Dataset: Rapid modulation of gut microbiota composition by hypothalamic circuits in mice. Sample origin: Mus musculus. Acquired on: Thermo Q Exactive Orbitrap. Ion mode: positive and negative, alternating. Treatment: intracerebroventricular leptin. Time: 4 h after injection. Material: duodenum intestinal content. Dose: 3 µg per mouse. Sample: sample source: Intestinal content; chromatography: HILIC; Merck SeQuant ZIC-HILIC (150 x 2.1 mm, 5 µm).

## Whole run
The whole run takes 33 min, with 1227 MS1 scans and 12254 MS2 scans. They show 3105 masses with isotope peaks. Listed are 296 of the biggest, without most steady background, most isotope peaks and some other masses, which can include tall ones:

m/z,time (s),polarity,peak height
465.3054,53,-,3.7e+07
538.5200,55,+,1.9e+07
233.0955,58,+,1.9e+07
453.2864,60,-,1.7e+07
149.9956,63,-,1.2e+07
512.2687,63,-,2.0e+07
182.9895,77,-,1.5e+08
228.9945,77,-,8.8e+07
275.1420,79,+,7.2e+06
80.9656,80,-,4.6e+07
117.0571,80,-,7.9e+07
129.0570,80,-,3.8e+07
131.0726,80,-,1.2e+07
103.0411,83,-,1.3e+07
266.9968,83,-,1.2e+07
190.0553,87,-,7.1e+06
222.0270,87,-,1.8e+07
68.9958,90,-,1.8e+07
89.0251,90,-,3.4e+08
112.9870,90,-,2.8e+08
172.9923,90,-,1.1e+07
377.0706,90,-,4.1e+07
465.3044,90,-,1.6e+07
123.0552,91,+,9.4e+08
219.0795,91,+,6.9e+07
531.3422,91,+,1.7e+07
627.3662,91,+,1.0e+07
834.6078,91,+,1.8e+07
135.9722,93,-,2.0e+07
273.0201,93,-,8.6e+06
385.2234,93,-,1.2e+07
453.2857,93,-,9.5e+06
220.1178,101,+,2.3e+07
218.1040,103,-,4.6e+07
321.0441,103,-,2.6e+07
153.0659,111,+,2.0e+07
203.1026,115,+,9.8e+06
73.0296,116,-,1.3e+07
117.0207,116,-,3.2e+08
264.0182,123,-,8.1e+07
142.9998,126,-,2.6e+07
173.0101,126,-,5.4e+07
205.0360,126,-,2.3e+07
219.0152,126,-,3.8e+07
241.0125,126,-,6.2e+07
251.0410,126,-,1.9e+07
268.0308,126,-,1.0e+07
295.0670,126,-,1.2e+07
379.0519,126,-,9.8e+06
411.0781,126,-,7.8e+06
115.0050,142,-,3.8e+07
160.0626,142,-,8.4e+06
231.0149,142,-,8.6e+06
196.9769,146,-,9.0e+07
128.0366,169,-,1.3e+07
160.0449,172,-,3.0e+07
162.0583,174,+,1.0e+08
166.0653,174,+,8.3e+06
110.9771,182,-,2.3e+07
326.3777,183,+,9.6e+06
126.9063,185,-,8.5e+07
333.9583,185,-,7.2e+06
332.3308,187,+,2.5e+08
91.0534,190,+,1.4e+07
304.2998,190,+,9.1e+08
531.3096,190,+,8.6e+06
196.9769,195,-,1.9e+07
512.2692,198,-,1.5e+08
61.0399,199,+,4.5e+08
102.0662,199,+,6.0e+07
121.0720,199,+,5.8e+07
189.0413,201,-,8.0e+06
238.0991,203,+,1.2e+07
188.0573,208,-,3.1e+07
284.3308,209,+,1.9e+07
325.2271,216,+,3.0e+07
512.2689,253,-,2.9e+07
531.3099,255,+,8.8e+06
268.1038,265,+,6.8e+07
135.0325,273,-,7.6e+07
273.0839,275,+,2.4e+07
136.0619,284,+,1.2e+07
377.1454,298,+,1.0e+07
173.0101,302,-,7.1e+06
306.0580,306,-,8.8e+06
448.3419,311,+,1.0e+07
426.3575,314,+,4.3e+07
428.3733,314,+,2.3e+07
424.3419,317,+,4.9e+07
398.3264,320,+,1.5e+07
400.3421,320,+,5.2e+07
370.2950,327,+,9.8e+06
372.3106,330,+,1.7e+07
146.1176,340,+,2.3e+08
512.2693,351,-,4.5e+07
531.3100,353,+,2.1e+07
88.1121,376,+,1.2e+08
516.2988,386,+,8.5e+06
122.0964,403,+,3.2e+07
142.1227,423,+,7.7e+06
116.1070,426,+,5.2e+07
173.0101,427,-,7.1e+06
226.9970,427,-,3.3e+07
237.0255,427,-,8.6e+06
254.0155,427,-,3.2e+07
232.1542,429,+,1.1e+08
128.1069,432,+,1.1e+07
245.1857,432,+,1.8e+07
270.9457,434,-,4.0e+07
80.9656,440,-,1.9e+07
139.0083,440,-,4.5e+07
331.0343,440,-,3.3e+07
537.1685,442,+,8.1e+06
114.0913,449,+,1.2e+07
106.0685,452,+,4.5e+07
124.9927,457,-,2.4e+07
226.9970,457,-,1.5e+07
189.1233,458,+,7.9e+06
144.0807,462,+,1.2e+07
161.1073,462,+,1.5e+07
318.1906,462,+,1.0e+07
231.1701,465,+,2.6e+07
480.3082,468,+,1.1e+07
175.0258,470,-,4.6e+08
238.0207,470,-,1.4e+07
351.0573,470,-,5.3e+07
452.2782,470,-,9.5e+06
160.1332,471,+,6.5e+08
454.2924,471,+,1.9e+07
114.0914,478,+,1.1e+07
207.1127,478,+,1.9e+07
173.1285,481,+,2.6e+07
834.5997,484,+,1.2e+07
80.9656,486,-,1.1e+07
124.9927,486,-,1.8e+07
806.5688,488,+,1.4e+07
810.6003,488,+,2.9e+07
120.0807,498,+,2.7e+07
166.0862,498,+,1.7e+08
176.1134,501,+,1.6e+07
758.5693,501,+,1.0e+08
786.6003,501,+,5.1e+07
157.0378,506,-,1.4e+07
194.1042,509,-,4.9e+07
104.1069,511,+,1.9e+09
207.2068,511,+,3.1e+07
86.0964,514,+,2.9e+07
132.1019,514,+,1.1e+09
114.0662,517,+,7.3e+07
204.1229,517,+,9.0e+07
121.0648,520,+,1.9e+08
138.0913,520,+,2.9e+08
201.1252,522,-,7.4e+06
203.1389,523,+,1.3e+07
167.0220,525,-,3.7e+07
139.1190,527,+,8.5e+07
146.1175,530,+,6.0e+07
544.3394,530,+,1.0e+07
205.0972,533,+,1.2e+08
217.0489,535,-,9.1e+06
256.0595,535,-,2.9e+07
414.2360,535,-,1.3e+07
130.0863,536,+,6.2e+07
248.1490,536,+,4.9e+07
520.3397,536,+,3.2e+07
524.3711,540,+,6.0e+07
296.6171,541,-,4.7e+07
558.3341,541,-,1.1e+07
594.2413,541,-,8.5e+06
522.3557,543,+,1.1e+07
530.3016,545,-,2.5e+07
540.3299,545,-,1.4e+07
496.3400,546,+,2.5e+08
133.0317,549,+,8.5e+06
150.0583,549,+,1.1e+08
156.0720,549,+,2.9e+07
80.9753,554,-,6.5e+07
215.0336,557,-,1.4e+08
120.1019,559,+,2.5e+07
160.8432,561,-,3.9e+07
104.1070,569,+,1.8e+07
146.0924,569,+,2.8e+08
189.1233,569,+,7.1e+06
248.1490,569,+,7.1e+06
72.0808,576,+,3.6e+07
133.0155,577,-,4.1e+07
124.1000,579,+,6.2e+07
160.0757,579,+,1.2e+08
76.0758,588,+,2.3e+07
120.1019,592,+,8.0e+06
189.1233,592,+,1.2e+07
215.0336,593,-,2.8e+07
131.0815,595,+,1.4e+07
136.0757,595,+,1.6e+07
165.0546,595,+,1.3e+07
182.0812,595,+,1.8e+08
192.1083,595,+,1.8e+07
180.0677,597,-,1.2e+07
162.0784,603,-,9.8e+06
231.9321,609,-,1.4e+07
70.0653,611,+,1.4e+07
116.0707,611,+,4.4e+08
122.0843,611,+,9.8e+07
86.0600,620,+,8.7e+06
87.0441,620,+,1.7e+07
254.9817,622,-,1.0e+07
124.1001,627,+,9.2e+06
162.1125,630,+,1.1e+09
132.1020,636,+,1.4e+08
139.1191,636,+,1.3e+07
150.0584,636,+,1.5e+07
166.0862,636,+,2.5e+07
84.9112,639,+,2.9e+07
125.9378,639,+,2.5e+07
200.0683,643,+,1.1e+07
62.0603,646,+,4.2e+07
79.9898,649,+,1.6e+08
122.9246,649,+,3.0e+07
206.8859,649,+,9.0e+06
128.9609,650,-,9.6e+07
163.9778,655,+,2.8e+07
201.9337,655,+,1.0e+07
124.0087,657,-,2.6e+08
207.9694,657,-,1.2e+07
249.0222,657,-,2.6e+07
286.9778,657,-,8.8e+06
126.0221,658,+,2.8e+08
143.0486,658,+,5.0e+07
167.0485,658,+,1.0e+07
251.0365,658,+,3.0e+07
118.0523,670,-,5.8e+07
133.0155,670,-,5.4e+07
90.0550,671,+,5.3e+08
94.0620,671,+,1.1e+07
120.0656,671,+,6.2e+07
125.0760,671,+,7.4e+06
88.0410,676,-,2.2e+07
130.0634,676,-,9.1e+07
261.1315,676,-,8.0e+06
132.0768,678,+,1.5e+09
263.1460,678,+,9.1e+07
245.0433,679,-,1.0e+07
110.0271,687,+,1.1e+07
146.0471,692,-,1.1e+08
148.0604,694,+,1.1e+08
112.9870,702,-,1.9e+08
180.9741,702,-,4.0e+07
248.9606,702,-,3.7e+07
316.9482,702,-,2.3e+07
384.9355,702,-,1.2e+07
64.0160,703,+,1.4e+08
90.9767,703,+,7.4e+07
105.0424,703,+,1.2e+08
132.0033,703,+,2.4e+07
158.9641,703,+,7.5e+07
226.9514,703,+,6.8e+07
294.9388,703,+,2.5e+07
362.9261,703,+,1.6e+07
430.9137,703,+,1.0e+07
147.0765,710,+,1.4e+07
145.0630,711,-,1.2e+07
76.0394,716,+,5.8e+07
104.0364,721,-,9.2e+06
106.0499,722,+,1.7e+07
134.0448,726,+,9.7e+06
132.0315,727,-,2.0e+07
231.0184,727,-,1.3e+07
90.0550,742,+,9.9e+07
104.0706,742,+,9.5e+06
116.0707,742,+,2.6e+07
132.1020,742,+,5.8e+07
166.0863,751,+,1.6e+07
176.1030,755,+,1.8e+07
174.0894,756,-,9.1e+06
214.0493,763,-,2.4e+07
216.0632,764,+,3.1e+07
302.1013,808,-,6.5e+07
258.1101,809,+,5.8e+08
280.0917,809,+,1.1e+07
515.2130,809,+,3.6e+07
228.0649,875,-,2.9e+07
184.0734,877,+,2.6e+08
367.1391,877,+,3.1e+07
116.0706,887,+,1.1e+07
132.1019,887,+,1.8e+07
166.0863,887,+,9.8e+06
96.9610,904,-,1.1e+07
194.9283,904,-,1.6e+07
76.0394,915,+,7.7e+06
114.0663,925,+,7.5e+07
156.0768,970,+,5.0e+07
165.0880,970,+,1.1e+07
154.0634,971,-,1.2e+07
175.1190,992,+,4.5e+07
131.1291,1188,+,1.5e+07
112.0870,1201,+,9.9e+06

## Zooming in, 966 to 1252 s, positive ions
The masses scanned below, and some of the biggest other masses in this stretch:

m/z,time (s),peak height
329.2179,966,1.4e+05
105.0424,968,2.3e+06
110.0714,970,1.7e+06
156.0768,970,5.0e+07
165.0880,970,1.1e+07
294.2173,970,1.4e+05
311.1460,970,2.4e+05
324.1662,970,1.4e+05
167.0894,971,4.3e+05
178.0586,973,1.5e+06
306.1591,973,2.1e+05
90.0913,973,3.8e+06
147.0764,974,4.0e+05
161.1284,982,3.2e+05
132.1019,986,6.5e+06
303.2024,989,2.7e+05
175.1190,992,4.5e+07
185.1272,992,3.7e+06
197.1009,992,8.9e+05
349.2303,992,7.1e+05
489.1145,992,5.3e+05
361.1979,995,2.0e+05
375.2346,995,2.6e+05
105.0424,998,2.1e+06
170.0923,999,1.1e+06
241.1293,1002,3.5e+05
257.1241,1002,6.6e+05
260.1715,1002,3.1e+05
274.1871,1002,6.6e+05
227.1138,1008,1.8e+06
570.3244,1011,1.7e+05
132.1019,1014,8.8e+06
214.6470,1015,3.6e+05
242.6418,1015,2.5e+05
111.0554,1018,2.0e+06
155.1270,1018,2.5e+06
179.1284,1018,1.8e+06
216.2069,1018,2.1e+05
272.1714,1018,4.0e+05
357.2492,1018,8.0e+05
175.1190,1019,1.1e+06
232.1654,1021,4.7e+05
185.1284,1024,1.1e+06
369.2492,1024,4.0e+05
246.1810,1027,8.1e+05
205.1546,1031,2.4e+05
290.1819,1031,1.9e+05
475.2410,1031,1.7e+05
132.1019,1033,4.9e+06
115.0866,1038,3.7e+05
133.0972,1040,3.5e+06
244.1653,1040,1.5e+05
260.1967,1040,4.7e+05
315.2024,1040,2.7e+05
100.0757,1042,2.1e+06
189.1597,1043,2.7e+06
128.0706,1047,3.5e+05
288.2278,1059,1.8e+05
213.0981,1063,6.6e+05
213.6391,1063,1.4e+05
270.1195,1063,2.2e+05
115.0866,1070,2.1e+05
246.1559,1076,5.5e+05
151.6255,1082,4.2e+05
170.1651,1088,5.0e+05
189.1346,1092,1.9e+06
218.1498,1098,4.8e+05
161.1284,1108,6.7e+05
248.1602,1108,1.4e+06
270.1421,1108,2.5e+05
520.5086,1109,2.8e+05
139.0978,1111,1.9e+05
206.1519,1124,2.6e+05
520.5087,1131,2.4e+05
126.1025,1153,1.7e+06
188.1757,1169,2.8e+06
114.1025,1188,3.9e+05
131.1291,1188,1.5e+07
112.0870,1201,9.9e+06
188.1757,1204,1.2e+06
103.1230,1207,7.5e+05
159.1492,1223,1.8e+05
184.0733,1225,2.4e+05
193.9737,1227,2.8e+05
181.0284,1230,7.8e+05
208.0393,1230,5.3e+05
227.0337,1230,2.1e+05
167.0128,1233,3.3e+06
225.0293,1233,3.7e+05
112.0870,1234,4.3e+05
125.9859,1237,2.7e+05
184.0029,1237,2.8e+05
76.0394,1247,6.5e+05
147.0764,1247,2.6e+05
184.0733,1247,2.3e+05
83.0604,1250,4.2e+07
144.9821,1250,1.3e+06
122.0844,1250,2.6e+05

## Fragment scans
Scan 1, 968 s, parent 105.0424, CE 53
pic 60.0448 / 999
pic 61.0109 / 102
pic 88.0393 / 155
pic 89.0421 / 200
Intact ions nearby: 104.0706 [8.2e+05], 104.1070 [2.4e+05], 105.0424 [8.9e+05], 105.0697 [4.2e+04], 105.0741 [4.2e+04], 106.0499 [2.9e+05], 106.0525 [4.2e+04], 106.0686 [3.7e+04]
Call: Ion formula probably C4H6N2Na+. This ion alone may not settle the call. Some main peaks are unassigned, so the spectrum may be mixed.

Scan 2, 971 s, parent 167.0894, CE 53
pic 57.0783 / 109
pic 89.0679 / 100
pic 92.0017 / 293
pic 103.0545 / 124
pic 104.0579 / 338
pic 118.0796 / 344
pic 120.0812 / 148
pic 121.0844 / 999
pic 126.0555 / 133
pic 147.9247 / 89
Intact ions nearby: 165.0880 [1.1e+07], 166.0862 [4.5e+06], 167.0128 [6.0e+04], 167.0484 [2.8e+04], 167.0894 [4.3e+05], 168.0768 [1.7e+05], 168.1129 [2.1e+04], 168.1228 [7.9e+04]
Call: Ion formula probably C9H12NO2+. The selected precursor is its M+1 isotope peak.

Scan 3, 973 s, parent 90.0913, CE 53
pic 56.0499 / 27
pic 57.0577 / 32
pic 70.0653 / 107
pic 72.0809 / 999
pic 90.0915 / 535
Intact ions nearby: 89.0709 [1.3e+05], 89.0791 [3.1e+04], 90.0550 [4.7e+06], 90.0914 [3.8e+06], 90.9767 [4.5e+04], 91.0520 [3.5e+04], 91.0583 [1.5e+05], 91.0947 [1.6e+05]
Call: [M+H]+ of C4H11NO, probably Dimethylethanolamine, CN(C)CCO. Confidence 0.77. Likely class: Organonitrogen compounds. The spectrum may be mixed.
Possible structures for C4H11NO [M+H]+ (probability):
Dimethylethanolamine, CN(C)CCO (0.77)
none of these (0.23)
Peak formulas, by exact mass:
m/z 72.0809 C4H10N+ (loss of H2O)
m/z 90.0915 C4H12NO+ (precursor)

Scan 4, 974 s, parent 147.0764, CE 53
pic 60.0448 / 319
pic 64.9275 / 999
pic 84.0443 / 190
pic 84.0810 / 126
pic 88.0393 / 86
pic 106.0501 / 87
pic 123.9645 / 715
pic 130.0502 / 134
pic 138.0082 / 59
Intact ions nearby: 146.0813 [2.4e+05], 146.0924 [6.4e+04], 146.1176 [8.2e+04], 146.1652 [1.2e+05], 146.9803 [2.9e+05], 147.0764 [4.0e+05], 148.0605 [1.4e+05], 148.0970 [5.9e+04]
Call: The ion is C5H11N2O3+. Some main peaks are unassigned, so the spectrum may be mixed.

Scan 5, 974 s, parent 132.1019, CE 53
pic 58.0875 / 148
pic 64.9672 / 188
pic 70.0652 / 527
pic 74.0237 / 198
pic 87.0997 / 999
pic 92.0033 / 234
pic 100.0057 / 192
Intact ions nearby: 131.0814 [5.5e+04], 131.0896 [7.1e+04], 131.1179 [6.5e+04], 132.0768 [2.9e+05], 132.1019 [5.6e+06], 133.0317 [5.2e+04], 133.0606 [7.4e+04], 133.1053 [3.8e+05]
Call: Ion C6H14NO2+, likely [M+H]+ of C6H13NO2; structure open. Some main peaks are unassigned, so the spectrum may be mixed.

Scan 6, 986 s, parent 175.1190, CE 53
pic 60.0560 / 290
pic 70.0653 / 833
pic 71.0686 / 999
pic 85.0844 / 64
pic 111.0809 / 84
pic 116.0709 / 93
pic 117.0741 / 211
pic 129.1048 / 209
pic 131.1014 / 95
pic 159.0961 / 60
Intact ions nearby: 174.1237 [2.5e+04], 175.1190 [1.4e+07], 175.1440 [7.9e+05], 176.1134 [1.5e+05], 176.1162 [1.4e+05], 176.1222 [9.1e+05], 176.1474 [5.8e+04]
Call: The ion is C6H15N4O2+. Some main peaks are unassigned, so the spectrum may be mixed.

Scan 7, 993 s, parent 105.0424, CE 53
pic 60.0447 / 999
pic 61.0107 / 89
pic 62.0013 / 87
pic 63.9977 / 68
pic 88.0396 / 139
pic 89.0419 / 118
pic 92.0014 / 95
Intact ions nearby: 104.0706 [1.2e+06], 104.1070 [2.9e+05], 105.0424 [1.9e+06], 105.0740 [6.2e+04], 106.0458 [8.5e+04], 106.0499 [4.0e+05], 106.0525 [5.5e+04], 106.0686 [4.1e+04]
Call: Ion formula probably C4H6N2Na+. This scan alone may not settle the call. Some main peaks are unassigned, so the spectrum may be mixed.

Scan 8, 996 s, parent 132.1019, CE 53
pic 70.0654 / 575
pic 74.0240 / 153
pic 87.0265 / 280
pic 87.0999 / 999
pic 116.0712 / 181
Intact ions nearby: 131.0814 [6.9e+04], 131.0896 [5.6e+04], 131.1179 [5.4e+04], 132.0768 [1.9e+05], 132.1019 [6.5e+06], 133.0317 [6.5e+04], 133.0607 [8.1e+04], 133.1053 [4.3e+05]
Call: The ion is C6H14NO2+. Some main peaks are unassigned, so the spectrum may be mixed.

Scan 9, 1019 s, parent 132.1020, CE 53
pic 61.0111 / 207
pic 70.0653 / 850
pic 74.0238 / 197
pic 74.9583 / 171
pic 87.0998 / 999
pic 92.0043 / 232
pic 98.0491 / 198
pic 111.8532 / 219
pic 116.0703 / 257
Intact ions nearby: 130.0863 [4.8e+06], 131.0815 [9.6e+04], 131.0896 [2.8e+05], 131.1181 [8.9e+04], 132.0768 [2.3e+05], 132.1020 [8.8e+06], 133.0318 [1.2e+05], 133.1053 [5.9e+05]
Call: Ion C6H14NO2+, likely [M+H]+ of C6H13NO2; structure open. Some main peaks are unassigned, so the spectrum may be mixed.

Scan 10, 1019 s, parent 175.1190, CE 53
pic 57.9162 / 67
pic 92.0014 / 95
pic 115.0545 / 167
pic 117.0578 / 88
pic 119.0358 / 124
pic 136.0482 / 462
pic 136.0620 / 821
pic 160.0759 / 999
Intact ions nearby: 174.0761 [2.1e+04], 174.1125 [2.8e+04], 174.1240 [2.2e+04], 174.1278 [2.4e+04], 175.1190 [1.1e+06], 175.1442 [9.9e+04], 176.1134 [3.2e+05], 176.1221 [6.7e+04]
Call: The ion is C6H15N4O2+. This scan alone may not settle the call. Some main peaks are unassigned, so the spectrum may be mixed.

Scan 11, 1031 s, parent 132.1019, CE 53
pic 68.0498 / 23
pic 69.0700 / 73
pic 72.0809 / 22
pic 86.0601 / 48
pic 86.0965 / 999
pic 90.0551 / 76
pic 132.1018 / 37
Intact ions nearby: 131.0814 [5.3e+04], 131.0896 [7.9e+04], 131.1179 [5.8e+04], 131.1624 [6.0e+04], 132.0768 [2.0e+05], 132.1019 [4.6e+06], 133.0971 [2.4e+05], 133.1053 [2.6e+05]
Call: [M+H]+ of C6H13NO2; a weak lead is Leucine, CC(C)CC(N)C(=O)O or something close to it. Confidence 0.55. Likely class: Carboxylic acids and derivatives.
Peak formulas, by exact mass:
m/z 69.0700 C5H9+ (loss of CH5NO2)
m/z 86.0601 C4H8NO+ (loss of C2H6O)
m/z 86.0965 C5H12N+ (loss of CH2O2)
m/z 90.0551 C3H8NO2+ (loss of C3H6)
m/z 132.1018 C6H14NO2+ (precursor)

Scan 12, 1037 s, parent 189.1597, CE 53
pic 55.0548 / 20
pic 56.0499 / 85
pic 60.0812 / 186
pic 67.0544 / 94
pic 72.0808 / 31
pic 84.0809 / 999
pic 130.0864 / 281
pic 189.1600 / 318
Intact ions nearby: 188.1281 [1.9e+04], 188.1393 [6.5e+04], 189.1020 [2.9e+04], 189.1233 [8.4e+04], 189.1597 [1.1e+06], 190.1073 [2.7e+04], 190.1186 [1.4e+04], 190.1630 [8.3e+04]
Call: Nepsilon,nepsilon,nepsilon-trimethyllysine, C9H20N2O2, [M+H]+, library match (level 2). SMILES C[N+](C)(C)CCCCC(N)C(=O)[O-]. Belongs to Organic acids and derivatives / Carboxylic acids and derivatives.
Peak formulas, by exact mass:
m/z 56.0499 C3H6N+ (loss of C6H15NO2)
m/z 60.0812 C3H10N+ protonated trimethylamine
m/z 67.0544 C5H7+
m/z 84.0809 C5H10N+ (loss of C4H11NO2)
m/z 130.0864 C6H12NO2+ (loss of C3H9N)
m/z 189.1600 C9H21N2O2+ (precursor)

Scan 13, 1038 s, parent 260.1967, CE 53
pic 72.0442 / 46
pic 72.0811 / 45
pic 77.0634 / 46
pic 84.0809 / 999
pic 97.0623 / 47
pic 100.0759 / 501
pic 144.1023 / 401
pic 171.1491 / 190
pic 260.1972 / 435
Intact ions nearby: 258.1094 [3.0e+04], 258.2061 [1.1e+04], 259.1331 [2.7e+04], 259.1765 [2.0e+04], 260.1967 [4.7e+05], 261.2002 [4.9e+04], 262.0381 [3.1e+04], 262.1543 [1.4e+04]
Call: Ion C12H26N3O3+, likely [M+H]+ of C12H25N3O3; structure open. Confidence 0.99. Likely class: Carboxylic acids and derivatives.
Possible structures for C12H25N3O3 [M+H]+ (probability):
CC(=O)NCCCNCCCCNCCC(=O)O (in silico) (0.22)
none of these (0.78)
Peak formulas, by exact mass:
m/z 72.0442 C3H6NO+ (loss of C9H20N2O2)
m/z 72.0811 C4H10N+ (loss of C8H16N2O3)
m/z 84.0809 C5H10N+ (loss of C7H16N2O3)
m/z 100.0759 C5H10NO+ (loss of C7H16N2O2)
m/z 144.1023 C7H14NO2+ (loss of C5H12N2O)
m/z 171.1491 C9H19N2O+ (loss of C3H7NO2)
m/z 260.1972 C12H26N3O3+ (precursor)

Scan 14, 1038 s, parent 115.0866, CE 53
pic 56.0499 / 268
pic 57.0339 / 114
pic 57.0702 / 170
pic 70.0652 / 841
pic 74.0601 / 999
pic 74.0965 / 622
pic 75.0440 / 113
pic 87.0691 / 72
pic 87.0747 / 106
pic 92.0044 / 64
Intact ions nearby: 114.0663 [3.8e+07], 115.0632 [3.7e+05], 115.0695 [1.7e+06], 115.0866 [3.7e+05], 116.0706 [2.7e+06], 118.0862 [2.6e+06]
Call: The ion is C5H11N2O+. Confidence 1.00.
Peak formulas, by exact mass:
m/z 56.0499 C3H6N+ (loss of C2H5NO)
m/z 57.0339 C3H5O+ (loss of C2H6N2)
m/z 57.0702 C4H9+ (loss of CH2N2O)
m/z 70.0652 C4H8N+ (loss of CH3NO)
m/z 74.0601 C3H8NO+ (loss of C2H3N)

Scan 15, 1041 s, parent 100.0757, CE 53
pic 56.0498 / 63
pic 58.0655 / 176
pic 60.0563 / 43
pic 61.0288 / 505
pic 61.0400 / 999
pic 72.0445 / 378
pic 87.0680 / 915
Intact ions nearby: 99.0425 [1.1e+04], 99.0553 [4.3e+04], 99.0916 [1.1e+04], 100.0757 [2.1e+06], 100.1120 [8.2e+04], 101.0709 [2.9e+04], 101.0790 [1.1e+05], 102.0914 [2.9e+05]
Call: The ion is C5H10NO+. Some main peaks are unassigned, so the spectrum may be mixed.

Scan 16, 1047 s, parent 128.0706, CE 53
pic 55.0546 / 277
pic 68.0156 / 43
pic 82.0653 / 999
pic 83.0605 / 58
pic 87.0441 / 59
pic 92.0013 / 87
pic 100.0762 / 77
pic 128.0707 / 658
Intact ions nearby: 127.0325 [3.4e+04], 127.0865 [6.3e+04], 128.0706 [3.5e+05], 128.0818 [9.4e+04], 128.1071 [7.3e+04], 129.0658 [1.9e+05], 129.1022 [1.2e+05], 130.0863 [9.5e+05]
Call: The ion is C6H10NO2+. Confidence 1.00.
Possible structures (probability):
O=C(O)C1=NCCCC1 as [M+H]+ (0.31)
Isoguvacine, O=C(O)C1=CCNCC1 as [M+H]+ (0.07)
O=C(O)C1CCC(O)CN1 as [M+H-H2O]+ (0.04)
4-Methylene-proline, C=C1CNC(C(=O)O)C1 as [M+H]+ (0.04)
none of these (0.54)
Peak formulas, by exact mass:
m/z 55.0546 C4H7+ (loss of C2H3NO2)
m/z 82.0653 C5H8N+ (loss of CH2O2)
m/z 87.0441 C4H7O2+ (loss of C2H3N)
m/z 100.0762 C5H10NO+ (loss of CO)
m/z 128.0707 C6H10NO2+ (precursor)

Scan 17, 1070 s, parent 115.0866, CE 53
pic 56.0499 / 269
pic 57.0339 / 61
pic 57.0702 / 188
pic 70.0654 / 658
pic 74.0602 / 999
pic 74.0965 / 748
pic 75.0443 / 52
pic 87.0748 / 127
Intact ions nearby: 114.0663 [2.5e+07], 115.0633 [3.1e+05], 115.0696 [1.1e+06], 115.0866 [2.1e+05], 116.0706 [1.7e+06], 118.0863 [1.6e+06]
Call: The ion is C5H11N2O+. Confidence 1.00.
Peak formulas, by exact mass:
m/z 56.0499 C3H6N+ (loss of C2H5NO)
m/z 57.0339 C3H5O+ (loss of C2H6N2)
m/z 57.0702 C4H9+ (loss of CH2N2O)
m/z 70.0654 C4H8N+ (loss of CH3NO)
m/z 74.0602 C3H8NO+ (loss of C2H3N)

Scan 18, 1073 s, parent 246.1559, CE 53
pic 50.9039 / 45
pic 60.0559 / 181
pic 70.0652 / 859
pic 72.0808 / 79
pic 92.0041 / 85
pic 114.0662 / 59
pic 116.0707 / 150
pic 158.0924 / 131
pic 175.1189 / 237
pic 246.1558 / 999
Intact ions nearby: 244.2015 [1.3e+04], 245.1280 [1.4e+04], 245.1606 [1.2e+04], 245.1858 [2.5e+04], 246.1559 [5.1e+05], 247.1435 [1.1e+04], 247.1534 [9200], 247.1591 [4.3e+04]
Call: Ion C9H20N5O3+, likely [M+H]+ of C9H19N5O3; structure open. Confidence 0.97. Likely class: Carboxylic acids and derivatives.
Possible structures for C9H19N5O3 [M+H]+ (probability):
alanylarginine, CC(N)C(=O)NC(CCCN=C(N)N)C(=O)O (0.07)
CC(N)C(=O)OC(=O)C(N)CCCN=C(N)N (0.05)
none of these (0.88)
Peak formulas, by exact mass:
m/z 70.0652 C4H8N+ (loss of C5H12N4O3)
m/z 72.0808 C4H10N+ (loss of C5H10N4O3)
m/z 114.0662 C4H8N3O+ (loss of C5H12N2O2)
m/z 116.0707 C5H10NO2+ (loss of C4H10N4O)
m/z 158.0924 C6H12N3O2+ (loss of C3H8N2O)
m/z 175.1189 C6H15N4O2+ (loss of C3H5NO)
m/z 246.1558 C9H20N5O3+ (precursor)

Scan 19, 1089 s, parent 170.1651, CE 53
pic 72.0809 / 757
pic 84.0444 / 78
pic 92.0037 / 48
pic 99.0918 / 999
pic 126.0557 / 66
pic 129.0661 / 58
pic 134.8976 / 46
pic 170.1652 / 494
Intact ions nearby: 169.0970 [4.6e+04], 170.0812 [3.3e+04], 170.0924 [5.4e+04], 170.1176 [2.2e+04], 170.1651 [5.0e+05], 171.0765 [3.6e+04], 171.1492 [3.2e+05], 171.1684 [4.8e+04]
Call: The ion is C9H20N3+. Confidence 1.00.
Peak formulas, by exact mass:
m/z 72.0809 C4H10N+ (loss of C5H10N2)
m/z 99.0918 C5H11N2+ (loss of C4H9N)
m/z 170.1652 C9H20N3+ (precursor)

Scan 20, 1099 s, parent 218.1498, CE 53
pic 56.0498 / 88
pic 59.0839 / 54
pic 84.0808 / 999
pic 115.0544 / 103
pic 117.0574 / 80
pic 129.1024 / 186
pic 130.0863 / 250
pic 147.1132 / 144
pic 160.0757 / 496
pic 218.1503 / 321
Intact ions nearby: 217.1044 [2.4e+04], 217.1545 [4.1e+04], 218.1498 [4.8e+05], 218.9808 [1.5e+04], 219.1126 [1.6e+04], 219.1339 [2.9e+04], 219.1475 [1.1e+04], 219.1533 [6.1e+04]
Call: The ion is C9H20N3O3+. Confidence 1.00. Likely class: Carboxylic acids and derivatives.
Peak formulas, by exact mass:
m/z 56.0498 C3H6N+ (loss of C6H14N2O3)
m/z 84.0808 C5H10N+ (loss of C4H10N2O3)
m/z 129.1024 C6H13N2O+ (loss of C3H7NO2)
m/z 130.0863 C6H12NO2+ (loss of C3H8N2O)
m/z 147.1132 C6H15N2O2+ (loss of C3H5NO)
m/z 218.1503 C9H20N3O3+ (precursor)

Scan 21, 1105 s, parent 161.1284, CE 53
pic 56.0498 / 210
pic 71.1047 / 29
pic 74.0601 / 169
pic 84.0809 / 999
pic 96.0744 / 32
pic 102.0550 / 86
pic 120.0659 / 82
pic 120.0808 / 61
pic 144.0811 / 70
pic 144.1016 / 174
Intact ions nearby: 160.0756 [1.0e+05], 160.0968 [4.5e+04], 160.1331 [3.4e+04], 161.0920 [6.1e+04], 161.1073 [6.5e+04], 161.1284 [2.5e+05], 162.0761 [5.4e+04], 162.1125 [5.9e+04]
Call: The ion is C7H17N2O2+. Confidence 1.00. Likely class: Carboxylic acids and derivatives.
Peak formulas, by exact mass:
m/z 56.0498 C3H6N+ (loss of C4H11NO2)
m/z 74.0601 C3H8NO+ (loss of C4H9NO)
m/z 84.0809 C5H10N+ (loss of C2H7NO2)
m/z 102.0550 C4H8NO2+ (loss of C3H9N)
m/z 144.1016 C7H14NO2+ (loss of NH3)

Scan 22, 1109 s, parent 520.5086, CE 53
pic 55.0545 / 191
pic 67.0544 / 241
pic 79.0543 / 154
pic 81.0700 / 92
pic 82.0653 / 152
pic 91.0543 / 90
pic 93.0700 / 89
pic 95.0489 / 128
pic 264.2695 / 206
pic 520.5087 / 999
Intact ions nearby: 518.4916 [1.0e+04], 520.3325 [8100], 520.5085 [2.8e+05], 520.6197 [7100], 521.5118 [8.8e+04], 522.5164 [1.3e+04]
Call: Level 3: Cer 18:1;O2/16:0 | C34H67NO3 | [M+H-H2O]+. Double-bond positions are not determined.
Peak formulas, by exact mass:
m/z 55.0545 C4H7+
m/z 67.0544 C5H7+
m/z 79.0543 C6H7+
m/z 81.0700 C6H9+
m/z 82.0653 C5H8N+
m/z 91.0543 C7H7+
m/z 93.0700 C7H9+
m/z 95.0489 C6H7O+
m/z 264.2695 C18H34N+
m/z 520.5087 C34H66NO2+ (precursor)

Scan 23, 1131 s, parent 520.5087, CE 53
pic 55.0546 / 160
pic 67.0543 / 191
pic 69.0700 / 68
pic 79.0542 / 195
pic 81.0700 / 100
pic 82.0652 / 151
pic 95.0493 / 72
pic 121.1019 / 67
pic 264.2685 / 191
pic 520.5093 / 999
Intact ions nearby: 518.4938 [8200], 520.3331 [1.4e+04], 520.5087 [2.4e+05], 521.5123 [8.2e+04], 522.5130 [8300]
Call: Fragments are those of a ceramide. Mass fits Cer 18:1;O2/16:0, C34H67NO3, as [M+H-H2O]+.
Peak formulas, by exact mass:
m/z 55.0546 C4H7+
m/z 67.0543 C5H7+
m/z 69.0700 C5H9+
m/z 79.0542 C6H7+
m/z 81.0700 C6H9+
m/z 82.0652 C5H8N+
m/z 95.0493 C6H7O+
m/z 121.1019 C9H13+
m/z 264.2685 C18H34N+
m/z 520.5093 C34H66NO2+ (precursor)

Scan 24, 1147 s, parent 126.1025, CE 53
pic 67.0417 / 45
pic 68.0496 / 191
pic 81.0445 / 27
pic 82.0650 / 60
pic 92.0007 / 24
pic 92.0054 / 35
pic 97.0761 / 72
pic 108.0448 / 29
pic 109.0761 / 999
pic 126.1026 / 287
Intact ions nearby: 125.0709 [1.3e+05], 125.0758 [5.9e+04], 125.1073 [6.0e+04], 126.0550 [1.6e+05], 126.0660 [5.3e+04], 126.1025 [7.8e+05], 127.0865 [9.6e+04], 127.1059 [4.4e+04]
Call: Ion C6H12N3+, likely [M+H]+ of C6H11N3; structure open. Confidence 0.99. Likely class: Organonitrogen compounds.
Peak formulas, by exact mass:
m/z 68.0496 C4H6N+ (loss of C2H6N2)
m/z 82.0650 C5H8N+ (loss of CH4N2)
m/z 97.0761 C5H9N2+ (loss of CH3N)
m/z 109.0761 C6H9N2+ (loss of NH3)
m/z 126.1026 C6H12N3+ (precursor)

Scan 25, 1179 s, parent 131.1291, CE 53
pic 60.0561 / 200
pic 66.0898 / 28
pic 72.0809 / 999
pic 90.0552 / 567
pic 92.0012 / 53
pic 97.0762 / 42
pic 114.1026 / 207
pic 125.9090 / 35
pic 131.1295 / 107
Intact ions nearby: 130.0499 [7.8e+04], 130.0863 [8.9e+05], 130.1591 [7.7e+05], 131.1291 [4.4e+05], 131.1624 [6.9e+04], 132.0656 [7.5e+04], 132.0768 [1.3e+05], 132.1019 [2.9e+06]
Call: [M+H]+ of C5H14N4, probably Agmatine, N=C(N)NCCCCN. Confidence 0.86. Likely class: Organonitrogen compounds.
Possible structures for C5H14N4 [M+H]+ (probability):
Agmatine, N=C(N)NCCCCN (0.86)
none of these (0.14)
Peak formulas, by exact mass:
m/z 72.0809 C4H10N+ (*CCCCN)
m/z 114.1026 C5H12N3+ (loss of NH3)
m/z 131.1295 C5H15N4+ (precursor)

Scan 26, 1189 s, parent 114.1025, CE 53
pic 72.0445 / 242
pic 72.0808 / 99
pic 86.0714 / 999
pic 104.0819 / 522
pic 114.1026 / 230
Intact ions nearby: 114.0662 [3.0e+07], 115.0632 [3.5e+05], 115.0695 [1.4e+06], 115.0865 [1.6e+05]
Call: Comes out with scan 25, and together they fit one molecule, C5H14N4, as [M+H]+ there and [M+H-NH3]+ here. The ion is then C5H12N3+.
Peak formulas, by exact mass:
m/z 72.0808 C4H10N+ (loss of CH2N2)
m/z 86.0714 C3H8N3+ (loss of C2H4)
m/z 114.1026 C5H12N3+ (precursor)

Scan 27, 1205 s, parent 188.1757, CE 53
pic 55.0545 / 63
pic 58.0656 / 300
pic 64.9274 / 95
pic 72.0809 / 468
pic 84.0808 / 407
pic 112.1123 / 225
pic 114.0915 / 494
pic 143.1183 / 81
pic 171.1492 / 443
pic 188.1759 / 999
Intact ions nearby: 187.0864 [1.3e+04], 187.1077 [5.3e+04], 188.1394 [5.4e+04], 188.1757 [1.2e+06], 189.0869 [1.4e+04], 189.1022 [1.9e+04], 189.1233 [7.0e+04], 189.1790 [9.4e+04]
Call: Putatively N8-Acetylspermidine (C9H21N3O, [M+H]+): CC(O)=NCCCCNCCCN. Belongs to Carboximidic acids and derivatives.
Peak formulas, by exact mass:
m/z 55.0545 C4H7+ (loss of C5H15N3O)
m/z 58.0656 C3H8N+ (loss of C6H14N2O)
m/z 72.0809 C4H10N+ (loss of C5H12N2O)
m/z 84.0808 C5H10N+ (loss of C4H12N2O)
m/z 112.1123 C7H14N+ (loss of C2H8N2O)
m/z 114.0915 C6H12NO+ (*CCCCN=C(C)O)
m/z 143.1183 C7H15N2O+ (loss of C2H7N)
m/z 171.1492 C9H19N2O+ (loss of NH3)
m/z 188.1759 C9H22N3O+ (precursor)

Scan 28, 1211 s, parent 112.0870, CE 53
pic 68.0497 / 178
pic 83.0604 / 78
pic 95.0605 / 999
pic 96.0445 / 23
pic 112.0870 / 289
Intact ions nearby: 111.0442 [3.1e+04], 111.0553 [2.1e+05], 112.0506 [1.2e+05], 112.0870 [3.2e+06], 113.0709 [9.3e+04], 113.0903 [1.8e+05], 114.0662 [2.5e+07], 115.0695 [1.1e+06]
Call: Putatively Histamine (C5H9N3, [M+H]+): NCCc1c[nH]cn1. (Organic nitrogen compounds > Organonitrogen compounds).
Peak formulas, by exact mass:
m/z 68.0497 C4H6N+ (loss of CH4N2)
m/z 83.0604 C4H7N2+ (loss of CH3N)
m/z 95.0605 C5H7N2+ (loss of NH3)
m/z 112.0870 C5H10N3+ (precursor)

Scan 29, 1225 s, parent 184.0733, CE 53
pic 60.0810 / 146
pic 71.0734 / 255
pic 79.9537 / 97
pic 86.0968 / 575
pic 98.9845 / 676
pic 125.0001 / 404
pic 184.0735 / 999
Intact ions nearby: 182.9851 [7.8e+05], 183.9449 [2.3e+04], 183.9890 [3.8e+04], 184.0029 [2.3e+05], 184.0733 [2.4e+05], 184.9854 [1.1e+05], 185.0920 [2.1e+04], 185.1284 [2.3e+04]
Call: Phosphocholine, C[N+](C)(C)CCOP(=O)([O-])O; C5H15NO4P, [M]+. No standard was run. Confidence 0.95.
Possible structures for C5H14NO4P [M]+ (probability):
Phosphocholine, C[N+](C)(C)CCOP(=O)([O-])O (0.95)
none of these (0.05)
Peak formulas, by exact mass:
m/z 60.0810 C3H10N+ protonated trimethylamine
m/z 86.0968 C5H12N+ (loss of H3PO4)
m/z 98.9845 H4O4P+ (loss of C5H11N)
m/z 125.0001 C2H6O4P+ (loss of C3H9N)
m/z 184.0735 C5H15NO4P+ (precursor)

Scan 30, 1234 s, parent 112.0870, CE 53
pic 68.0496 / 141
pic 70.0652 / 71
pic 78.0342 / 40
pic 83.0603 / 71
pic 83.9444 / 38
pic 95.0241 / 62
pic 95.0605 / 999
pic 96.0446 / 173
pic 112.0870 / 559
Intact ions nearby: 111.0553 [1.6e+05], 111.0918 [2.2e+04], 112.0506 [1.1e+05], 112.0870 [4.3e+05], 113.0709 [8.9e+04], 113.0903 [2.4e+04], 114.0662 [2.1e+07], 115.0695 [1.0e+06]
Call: The ion is C5H10N3+. Confidence 1.00. Likely class: Organonitrogen compounds. May be an in-source fragment.
Peak formulas, by exact mass:
m/z 68.0496 C4H6N+ (loss of CH4N2)
m/z 70.0652 C4H8N+ (loss of CH2N2)
m/z 83.0603 C4H7N2+ (loss of CH3N)
m/z 95.0605 C5H7N2+ (loss of NH3)
m/z 112.0870 C5H10N3+ (precursor)

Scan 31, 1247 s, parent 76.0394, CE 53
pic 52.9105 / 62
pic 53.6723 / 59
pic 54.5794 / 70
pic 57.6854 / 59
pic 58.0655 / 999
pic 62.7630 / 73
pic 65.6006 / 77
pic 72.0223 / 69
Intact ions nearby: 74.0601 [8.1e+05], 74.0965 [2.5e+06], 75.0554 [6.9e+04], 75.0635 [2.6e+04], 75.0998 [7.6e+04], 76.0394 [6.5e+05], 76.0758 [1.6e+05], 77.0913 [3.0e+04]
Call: Ion formula probably C2H6NO2+. Some main peaks are unassigned, so the spectrum may be mixed.

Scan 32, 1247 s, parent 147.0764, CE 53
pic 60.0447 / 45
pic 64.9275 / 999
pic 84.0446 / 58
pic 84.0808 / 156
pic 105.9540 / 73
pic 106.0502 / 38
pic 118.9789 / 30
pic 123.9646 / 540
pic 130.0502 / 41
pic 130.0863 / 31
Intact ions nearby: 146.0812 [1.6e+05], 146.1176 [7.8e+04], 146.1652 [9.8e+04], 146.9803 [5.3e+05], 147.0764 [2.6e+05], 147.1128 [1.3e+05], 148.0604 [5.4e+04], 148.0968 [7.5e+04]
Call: The ion is C5H11N2O3+. Some main peaks are unassigned, so the spectrum may be mixed. The spectrum may be mixed.

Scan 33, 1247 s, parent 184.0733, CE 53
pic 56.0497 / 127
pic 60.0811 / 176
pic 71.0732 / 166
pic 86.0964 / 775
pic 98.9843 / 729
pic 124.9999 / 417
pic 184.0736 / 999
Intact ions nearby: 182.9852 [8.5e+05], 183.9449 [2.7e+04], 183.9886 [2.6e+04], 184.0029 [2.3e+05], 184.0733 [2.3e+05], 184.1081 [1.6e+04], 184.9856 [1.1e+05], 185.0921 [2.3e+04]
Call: Phosphocholine, C[N+](C)(C)CCOP(=O)([O-])O; C5H15NO4P, [M]+. No standard was run. Confidence 0.95.
Possible structures for C5H14NO4P [M]+ (probability):
Phosphocholine, C[N+](C)(C)CCOP(=O)([O-])O (0.95)
none of these (0.05)
Peak formulas, by exact mass:
m/z 56.0497 C3H6N+
m/z 60.0811 C3H10N+ protonated trimethylamine
m/z 86.0964 C5H12N+ (loss of H3PO4)
m/z 98.9843 H4O4P+ (loss of C5H11N)
m/z 124.9999 C2H6O4P+ (loss of C3H9N)
m/z 184.0736 C5H15NO4P+ (precursor)

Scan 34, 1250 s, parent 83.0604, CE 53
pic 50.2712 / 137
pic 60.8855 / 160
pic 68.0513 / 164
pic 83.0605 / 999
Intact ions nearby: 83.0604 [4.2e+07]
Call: The ion is C4H7N2+. May be an in-source fragment.

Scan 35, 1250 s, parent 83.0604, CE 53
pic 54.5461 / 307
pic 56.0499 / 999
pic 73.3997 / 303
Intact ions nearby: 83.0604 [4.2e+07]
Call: Ion C4H7N2+, likely [M+H]+ of C4H6N2; structure open. This scan alone may not settle the call. Confidence 0.84.
Possible structures for C4H6N2 [M+H]+ (probability):
Fomepizole, Cc1cn[nH]c1 (0.13)
1-Methylimidazole, Cn1ccnc1 (0.03)
none of these (0.84)
Peak formulas, by exact mass:
m/z 56.0499 C3H6N+ (loss of HCN)

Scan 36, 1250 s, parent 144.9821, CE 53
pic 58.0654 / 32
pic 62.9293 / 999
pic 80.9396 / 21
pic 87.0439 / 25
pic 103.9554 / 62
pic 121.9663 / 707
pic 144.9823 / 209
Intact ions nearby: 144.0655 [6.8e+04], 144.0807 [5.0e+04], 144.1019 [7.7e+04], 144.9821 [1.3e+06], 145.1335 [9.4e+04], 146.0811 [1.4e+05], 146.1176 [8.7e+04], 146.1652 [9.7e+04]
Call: Likely inorganic or metal-containing ion. Confidence 0.80.

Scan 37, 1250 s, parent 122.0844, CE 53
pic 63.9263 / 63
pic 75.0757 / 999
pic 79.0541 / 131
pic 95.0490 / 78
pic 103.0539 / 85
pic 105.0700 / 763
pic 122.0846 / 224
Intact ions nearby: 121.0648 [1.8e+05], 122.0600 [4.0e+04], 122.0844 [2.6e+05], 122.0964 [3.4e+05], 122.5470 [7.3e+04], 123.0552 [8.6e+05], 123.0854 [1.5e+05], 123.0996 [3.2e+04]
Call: By mass alone: 79.0541 C6H7+. No confident formula. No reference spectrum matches. The spectrum may be mixed.

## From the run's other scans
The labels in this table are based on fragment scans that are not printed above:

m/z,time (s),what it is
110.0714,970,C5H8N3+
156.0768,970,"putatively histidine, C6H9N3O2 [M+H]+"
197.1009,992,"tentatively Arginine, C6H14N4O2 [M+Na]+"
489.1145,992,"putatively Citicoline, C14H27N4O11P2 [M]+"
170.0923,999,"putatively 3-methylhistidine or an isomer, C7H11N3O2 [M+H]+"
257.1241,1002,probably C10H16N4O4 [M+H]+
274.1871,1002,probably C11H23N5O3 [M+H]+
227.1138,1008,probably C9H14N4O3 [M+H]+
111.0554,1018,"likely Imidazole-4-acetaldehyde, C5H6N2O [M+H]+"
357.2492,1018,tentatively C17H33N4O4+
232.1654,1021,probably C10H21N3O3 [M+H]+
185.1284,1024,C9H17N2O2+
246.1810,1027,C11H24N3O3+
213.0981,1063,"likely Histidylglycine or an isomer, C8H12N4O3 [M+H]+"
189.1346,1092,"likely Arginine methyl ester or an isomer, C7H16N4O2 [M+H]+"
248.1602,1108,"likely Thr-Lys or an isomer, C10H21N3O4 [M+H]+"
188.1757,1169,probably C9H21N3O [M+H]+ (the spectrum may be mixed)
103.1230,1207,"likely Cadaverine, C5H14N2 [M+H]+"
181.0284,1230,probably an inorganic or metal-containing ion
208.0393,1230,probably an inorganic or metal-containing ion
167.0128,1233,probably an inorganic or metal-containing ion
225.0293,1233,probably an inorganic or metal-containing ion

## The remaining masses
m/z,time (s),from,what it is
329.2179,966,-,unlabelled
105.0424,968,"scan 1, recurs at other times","tentatively C4H6N2Na+ (the spectrum may be mixed) (perhaps background, or a peak's tail)"
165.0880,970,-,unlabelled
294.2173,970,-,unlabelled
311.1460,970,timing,probably [2M+H]+ of the molecule that gives 156.0768 (putatively histidine)
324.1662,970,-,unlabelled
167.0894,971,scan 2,perhaps an isotope peak of C9H12NO2+
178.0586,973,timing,probably [M+Na]+ of the molecule that gives 156.0768 (putatively histidine)
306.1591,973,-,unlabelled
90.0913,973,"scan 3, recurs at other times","likely Dimethylethanolamine, C4H11NO [M+H]+ (the spectrum may be mixed) (perhaps background, or a peak's tail)"
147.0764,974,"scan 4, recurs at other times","probably C5H11N2O3+ (the spectrum may be mixed) (perhaps background, or a peak's tail)"
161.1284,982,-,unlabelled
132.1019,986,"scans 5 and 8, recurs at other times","probably C6H13NO2 [M+H]+ (the spectrum may be mixed) (perhaps background, or a peak's tail)"
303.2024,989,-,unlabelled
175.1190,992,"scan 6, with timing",probably [M+H]+ of the molecule that gives 197.1009 (tentatively Arginine)
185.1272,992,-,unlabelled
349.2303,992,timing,probably [2M+H]+ of the molecule that gives 197.1009 (tentatively Arginine)
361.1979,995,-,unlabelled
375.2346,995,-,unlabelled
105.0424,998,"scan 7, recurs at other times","tentatively C4H6N2Na+ (the spectrum may be mixed) (perhaps background, or a peak's tail)"
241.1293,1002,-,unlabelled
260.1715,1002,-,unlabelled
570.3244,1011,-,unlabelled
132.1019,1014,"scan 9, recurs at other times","probably C6H13NO2 [M+H]+ (the spectrum may be mixed) (perhaps background, or a peak's tail)"
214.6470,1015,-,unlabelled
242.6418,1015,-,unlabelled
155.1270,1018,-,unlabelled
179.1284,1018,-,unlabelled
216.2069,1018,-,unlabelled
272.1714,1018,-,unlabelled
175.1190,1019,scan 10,probably C6H15N4O2+ (the spectrum may be mixed)
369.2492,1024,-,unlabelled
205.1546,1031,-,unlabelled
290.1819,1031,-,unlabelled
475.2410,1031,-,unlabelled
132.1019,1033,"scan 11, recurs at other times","tentatively Leucine or an isomer, C6H13NO2 [M+H]+ (perhaps background, or a peak's tail)"
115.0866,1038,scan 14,C5H11N2O+
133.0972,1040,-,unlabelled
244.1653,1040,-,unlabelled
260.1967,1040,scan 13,probably C12H25N3O3 [M+H]+
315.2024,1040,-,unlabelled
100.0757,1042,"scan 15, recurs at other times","probably C5H10NO+ (the spectrum may be mixed) (perhaps background, or a peak's tail)"
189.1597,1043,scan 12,"putatively Nepsilon,nepsilon,nepsilon-trimethyllysine, C9H20N2O2 [M+H]+"
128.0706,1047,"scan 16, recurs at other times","C6H10NO2+ (perhaps background, or a peak's tail)"
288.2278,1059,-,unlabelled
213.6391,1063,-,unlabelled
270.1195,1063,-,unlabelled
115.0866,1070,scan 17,C5H11N2O+
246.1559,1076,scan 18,probably C9H19N5O3 [M+H]+
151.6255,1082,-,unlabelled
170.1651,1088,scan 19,C9H20N3+
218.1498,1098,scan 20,C9H20N3O3+
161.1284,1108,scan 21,C7H17N2O2+
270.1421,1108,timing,probably [M+Na]+ of the molecule that gives 248.1602 (likely Thr-Lys or an isomer)
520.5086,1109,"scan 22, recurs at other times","Cer 18:1;O2/16:0, C34H67NO3 [M+H-H2O]+ (perhaps background, or a peak's tail)"
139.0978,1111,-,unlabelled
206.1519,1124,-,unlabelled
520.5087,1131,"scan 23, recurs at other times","Cer 18:1;O2/16:0, C34H67NO3 [M+H-H2O]+ (perhaps background, or a peak's tail)"
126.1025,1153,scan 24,probably C6H11N3 [M+H]+
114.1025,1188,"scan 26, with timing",probably [M+H-NH3]+ of the molecule that gives 131.1291 (likely Agmatine)
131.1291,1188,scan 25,"likely Agmatine, C5H14N4 [M+H]+"
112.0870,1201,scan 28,"putatively Histamine, C5H9N3 [M+H]+"
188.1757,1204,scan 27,"putatively N8-Acetylspermidine, C9H21N3O [M+H]+"
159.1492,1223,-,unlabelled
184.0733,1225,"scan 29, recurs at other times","Phosphocholine, C5H15NO4P [M]+ (perhaps background, or a peak's tail)"
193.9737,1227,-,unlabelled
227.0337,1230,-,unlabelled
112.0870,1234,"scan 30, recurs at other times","C5H10N3+ (perhaps background, or a peak's tail)"
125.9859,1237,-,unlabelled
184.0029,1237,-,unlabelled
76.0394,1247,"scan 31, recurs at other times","tentatively C2H6NO2+ (the spectrum may be mixed) (perhaps background, or a peak's tail)"
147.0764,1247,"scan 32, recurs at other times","probably C5H11N2O3+ (the spectrum may be mixed) (perhaps background, or a peak's tail)"
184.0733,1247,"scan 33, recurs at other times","Phosphocholine, C5H15NO4P [M]+ (perhaps background, or a peak's tail)"
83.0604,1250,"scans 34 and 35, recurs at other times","probably C4H6N2 [M+H]+ (perhaps background, or a peak's tail)"
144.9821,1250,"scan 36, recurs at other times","probably an inorganic or metal-containing ion (perhaps background, or a peak's tail)"
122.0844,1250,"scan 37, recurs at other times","unlabelled (perhaps background, or a peak's tail)"

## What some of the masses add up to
- At 970 s, 3 masses probably come from one molecule, putatively histidine (C6H9N3O2): 156.0768 [M+H]+, 178.0586 [M+Na]+ and 311.1460 [2M+H]+.
- At 992 s, 3 masses probably come from one molecule, tentatively Arginine (C6H14N4O2): 197.1009 [M+Na]+, 175.1190 [M+H]+ and 349.2303 [2M+H]+.
- At 1108 s, 2 masses probably come from one molecule, likely Thr-Lys or an isomer (C10H21N3O4): 248.1602 [M+H]+ and 270.1421 [M+Na]+.
- At 1188 s, 2 masses probably come from one molecule, likely Agmatine (C5H14N4): 131.1291 [M+H]+ and 114.1025 [M+H-NH3]+.